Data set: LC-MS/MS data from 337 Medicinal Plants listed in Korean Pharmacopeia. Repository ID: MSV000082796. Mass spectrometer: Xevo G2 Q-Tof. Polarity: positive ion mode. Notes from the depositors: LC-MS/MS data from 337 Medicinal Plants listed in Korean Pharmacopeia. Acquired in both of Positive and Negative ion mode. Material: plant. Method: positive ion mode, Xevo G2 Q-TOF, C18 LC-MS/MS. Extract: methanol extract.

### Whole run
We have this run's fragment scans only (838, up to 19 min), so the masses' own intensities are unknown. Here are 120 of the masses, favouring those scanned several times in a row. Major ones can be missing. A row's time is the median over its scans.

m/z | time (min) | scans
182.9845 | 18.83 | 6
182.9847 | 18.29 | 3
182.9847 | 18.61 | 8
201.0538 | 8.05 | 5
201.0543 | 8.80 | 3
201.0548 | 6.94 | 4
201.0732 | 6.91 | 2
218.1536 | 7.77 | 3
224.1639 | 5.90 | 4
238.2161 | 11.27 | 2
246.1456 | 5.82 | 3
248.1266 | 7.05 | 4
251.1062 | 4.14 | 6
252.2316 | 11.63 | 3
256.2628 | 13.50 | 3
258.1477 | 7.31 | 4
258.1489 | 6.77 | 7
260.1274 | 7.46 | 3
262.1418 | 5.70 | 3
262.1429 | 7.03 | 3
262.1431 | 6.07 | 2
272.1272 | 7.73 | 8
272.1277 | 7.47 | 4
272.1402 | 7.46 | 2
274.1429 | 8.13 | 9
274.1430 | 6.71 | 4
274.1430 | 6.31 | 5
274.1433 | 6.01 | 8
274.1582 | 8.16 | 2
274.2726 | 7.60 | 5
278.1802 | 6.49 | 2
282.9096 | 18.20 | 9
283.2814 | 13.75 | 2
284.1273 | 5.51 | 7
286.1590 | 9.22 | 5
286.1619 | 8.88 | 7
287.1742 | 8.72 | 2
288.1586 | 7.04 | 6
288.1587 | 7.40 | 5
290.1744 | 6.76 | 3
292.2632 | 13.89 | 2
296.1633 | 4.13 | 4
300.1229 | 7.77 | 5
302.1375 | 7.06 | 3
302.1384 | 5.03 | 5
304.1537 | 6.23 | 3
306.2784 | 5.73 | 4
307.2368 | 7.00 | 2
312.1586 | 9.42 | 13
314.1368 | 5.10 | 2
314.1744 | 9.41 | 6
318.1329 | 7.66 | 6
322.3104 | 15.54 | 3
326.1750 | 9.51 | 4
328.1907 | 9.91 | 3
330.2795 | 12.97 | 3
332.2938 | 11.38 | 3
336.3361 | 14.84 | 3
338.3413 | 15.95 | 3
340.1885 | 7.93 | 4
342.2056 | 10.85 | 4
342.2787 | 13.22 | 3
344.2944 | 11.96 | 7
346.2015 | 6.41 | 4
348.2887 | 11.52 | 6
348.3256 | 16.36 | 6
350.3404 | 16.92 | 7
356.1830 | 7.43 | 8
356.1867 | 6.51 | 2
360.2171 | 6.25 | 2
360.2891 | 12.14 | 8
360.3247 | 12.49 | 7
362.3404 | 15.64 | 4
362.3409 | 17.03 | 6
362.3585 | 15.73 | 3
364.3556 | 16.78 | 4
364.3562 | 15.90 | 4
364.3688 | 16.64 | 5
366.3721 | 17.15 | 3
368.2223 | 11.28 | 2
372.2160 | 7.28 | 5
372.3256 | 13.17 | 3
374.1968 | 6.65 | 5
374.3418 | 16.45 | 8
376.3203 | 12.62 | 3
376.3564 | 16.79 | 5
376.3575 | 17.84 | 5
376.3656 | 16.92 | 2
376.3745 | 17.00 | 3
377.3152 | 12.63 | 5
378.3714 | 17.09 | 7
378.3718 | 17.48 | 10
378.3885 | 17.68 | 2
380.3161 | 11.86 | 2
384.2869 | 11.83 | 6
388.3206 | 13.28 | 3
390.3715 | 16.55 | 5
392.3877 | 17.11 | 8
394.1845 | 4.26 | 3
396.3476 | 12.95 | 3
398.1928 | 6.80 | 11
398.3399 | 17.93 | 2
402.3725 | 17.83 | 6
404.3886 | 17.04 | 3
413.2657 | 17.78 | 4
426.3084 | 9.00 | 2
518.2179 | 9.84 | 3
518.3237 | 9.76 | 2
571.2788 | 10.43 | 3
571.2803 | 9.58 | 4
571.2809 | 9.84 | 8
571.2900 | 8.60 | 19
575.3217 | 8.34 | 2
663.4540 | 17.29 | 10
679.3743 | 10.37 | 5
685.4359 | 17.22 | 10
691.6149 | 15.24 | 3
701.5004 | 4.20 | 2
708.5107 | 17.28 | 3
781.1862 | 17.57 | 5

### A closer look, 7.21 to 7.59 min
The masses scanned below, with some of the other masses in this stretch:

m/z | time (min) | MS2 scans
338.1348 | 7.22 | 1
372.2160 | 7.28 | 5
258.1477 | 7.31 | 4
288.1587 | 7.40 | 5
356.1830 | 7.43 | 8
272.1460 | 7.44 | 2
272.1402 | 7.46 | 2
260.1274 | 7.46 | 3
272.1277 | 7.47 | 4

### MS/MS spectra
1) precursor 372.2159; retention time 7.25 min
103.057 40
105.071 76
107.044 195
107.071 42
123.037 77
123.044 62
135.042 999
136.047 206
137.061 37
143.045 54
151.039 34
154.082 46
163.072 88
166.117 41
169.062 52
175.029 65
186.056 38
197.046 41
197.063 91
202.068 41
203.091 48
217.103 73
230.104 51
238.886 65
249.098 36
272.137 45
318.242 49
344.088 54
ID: Assigned ions: 135.042 C8H7O2+, 123.044 C7H7O2+, 107.071 C4H11O3+. Tentative composition C22H30NO4+. (p = 0.63)

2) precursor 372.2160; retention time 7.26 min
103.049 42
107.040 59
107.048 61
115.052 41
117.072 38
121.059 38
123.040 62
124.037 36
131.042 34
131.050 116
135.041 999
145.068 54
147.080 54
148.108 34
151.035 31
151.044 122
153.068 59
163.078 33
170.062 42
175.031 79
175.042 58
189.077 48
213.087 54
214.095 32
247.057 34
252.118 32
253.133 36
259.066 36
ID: Assigned ions: 153.068 C12H9+, 147.080 C10H11O+, 107.048 C7H7O+. Tentative composition C22H30NO4+. Some main peaks are unassigned, so the spectrum may be mixed.

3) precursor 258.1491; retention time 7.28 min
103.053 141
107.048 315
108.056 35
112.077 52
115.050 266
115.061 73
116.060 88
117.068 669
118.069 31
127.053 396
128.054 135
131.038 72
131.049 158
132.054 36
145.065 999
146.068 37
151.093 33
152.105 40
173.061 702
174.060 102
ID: Peaks explained: 145.065 C10H9O+, 131.049 C9H7O+, 127.053 C10H7+, 117.068 C9H9+, 107.048 C7H7O+, 103.053 C8H7+. Ion formula C16H20NO2+; adduct and structure open. (p = 1.00)

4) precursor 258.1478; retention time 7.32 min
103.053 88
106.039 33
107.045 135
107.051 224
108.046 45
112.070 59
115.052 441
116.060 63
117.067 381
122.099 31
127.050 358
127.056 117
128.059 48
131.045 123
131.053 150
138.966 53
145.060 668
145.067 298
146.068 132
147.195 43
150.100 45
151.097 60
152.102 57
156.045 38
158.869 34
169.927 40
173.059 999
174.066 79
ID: Tentative composition C16H20NO2+. A better scan would help confirm this. Some main peaks are unassigned, so the spectrum may be mixed.

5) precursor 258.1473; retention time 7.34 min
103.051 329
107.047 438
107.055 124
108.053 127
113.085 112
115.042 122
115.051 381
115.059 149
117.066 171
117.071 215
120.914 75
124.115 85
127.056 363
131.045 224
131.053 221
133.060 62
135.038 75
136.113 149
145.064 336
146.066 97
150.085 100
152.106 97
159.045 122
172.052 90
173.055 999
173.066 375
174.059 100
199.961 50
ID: Ion C16H20NO2+, likely [M+H]+ of C16H19NO2; structure open. Some main peaks are unassigned, so the spectrum may be mixed.

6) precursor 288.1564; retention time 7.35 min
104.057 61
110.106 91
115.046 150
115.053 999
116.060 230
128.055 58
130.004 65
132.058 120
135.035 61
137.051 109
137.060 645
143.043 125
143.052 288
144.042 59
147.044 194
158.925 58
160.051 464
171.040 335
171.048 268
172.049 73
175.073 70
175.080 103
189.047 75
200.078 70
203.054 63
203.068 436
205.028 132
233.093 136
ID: Fragment formulas: 203.068 C12H11O3+, 147.044 C9H7O2+, 137.060 C8H9O2+, 115.053 C9H7+. Tentative composition C17H22NO3+. (p = 0.84)

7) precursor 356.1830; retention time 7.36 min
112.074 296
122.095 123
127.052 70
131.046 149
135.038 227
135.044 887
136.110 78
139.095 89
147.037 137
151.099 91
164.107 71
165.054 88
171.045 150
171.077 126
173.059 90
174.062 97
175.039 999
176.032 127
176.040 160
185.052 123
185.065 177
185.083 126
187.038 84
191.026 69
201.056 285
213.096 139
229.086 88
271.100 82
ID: Fragment formulas: 175.039 C10H7O3+, 135.044 C8H7O2+. Tentative composition C21H26NO4+. (p = 0.62)

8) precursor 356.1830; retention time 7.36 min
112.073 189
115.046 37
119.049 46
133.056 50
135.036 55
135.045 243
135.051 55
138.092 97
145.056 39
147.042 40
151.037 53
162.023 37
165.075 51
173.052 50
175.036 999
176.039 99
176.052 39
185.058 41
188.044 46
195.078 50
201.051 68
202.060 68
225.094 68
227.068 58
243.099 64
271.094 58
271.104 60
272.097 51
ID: Assigned ions: 271.094 C16H15O4+, 243.099 C15H15O3+, 227.068 C14H11O3+, 151.037 C8H7O3+. Tentative composition C21H26NO4+. Some main peaks are unassigned, so the spectrum may be mixed.

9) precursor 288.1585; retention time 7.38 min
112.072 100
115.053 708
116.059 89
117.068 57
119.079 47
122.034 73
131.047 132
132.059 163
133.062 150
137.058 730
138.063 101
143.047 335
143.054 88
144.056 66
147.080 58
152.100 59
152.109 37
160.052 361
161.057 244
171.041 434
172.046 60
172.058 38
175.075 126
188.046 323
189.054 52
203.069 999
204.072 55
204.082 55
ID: Ion formula C17H22NO3+; adduct and structure open. A better scan would help confirm this. (p = 0.97)

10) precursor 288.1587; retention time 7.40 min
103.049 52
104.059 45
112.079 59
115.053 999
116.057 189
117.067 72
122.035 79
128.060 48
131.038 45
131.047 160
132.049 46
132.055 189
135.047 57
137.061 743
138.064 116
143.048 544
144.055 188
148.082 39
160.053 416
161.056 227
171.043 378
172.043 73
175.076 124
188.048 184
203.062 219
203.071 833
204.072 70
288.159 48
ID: Ion formula C17H22NO3+; adduct and structure open. A better scan would help confirm this.

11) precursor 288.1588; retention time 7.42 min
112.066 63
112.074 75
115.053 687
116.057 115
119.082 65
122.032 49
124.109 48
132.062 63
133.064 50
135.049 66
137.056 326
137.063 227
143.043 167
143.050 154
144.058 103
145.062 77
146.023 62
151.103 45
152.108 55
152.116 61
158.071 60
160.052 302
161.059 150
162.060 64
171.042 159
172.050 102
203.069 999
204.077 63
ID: Assigned ions: 203.069 C12H11O3+, 171.042 C11H7O2+, 143.050 C10H7O+, 115.053 C9H7+. Ion formula C17H22NO3+; adduct and structure open. (p = 1.00) Likely class: Phenols.

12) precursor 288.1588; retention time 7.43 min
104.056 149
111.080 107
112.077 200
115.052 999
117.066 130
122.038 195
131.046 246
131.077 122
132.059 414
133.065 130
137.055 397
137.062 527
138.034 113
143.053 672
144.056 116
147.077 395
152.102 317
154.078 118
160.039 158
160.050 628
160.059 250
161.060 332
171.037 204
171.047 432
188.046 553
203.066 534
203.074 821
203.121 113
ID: Assigned product ions: 160.039 C9H6NO2+, 111.080 C7H11O+. Ion C17H22NO3+, likely [M+H]+ of C17H21NO3; structure open. Some main peaks are unassigned, so the spectrum may be mixed.

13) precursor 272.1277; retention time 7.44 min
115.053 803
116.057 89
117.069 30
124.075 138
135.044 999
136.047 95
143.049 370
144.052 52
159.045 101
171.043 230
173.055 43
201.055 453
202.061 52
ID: Losses: C4H9N (pyrrolidine) to 201.055. Level 2: Piperyline | C16H17NO3 | [M+H]+ | C1CCN(C(=O)C=CC=Cc2ccc3c(c2)OCO3)C1

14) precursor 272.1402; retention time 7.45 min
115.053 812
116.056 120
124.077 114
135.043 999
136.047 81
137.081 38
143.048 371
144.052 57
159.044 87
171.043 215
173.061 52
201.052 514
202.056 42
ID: Candidate ion formulas, none certain: C14H23ClNO2+ 0.30; C15H18N3O2+ 0.09. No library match.

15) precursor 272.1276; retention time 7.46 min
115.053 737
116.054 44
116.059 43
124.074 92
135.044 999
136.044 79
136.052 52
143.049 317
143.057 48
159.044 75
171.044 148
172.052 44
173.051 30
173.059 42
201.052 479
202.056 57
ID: Fragments: 135.044 C8H7O2+, 115.053 C9H7+. Piperyline, C16H17NO3, [M+H]+, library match (level 2). SMILES O=C(C=CC=Cc1ccc2c(c1)OCO2)N1CCCC1. (Organoheterocyclic compounds / Benzodioxoles)

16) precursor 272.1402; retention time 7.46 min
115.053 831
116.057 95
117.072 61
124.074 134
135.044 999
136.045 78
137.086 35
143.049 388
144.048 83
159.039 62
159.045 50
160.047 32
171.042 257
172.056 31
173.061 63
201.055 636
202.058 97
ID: Candidate ion formulas, none certain: C14H23ClNO2+ 0.29; C15H18N3O2+ 0.10. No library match.

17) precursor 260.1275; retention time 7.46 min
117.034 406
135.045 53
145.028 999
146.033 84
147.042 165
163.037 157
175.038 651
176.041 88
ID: Neutral losses: C5H11N (piperidine) to 175.038. Tentative: Ilepcimide (C15H17NO3, [M+H]+), O=C(C=Cc1ccc2c(c1)OCO2)N1CCCCC1, or a close isomer.

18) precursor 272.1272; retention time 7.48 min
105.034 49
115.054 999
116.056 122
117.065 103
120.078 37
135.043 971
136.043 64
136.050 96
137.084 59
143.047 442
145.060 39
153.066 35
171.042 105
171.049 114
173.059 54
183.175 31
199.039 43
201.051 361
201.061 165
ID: Peaks explained: 135.043 C8H7O2+, 115.054 C9H7+. Formula C16H17NO3, ion [M+H]+. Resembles Piperyline (O1COc2ccc(C=CC=CC(=O)N3CCCC3)cc21) but not peak for peak; possibly an isomer.

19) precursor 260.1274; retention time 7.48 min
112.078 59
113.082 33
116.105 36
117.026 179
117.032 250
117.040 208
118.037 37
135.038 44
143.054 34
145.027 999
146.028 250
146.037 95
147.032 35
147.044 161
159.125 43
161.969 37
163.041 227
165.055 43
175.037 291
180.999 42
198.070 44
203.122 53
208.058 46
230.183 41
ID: Peaks explained: 175.037 C10H7O3+, 147.044 C9H7O2+, 145.027 C9H5O2+, 117.032 C8H5O+. [M+H]+ of C15H17NO3, probably Ilepcimide, O=C(C=Cc1ccc2c(c1)OCO2)N1CCCCC1. (p = 0.87). Likely class: Benzodioxoles.
Chance of each structure for C15H17NO3 [M+H]+: 0.87 Ilepcimide, O=C(C=Cc1ccc2c(c1)OCO2)N1CCCCC1; 0.13 other

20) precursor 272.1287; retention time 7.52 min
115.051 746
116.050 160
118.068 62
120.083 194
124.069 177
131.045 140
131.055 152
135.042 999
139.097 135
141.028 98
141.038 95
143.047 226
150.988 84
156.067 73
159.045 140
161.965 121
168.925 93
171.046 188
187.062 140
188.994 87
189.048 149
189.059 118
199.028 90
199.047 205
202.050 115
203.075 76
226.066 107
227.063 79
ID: Fragment formulas: 202.050 C11H8NO3+, 135.042 C8H7O2+, 116.050 C8H6N+. Ion C16H18NO3+, likely [M+H]+ of C16H17NO3; structure open. Some main peaks are unassigned, so the spectrum may be mixed.

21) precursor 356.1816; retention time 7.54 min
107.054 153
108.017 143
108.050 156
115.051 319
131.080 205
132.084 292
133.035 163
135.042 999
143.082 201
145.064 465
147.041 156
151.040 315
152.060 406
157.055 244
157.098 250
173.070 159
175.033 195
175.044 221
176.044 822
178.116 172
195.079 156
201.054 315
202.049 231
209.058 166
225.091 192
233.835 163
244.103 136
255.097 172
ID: By mass alone: 131.080 C5H11N2O2+. No formula scored well. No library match.

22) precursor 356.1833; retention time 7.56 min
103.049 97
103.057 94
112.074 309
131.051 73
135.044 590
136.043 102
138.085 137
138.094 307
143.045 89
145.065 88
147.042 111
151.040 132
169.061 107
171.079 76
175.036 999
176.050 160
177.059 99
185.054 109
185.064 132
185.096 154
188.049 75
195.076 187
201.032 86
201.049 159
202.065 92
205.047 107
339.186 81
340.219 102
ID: Assigned ions: 185.096 C13H13O+, 135.044 C8H7O2+, 112.074 C6H10NO+. Tentative composition C21H26NO4+. Some main peaks are unassigned, so the spectrum may be mixed.

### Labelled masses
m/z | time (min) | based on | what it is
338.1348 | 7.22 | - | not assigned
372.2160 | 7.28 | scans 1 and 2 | tentatively C22H30NO4+
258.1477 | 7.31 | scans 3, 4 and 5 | probably C16H19NO2 [M+H]+ (the spectrum may be mixed)
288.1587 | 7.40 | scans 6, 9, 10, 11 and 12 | probably C17H21NO3 [M+H]+ (the spectrum may be mixed)
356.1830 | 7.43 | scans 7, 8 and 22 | tentatively C21H26NO4+
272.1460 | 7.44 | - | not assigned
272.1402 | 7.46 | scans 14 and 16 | not assigned
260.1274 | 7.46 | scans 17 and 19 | likely Ilepcimide, C15H17NO3 [M+H]+
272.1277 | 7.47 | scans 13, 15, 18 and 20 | putatively Piperyline, C16H17NO3 [M+H]+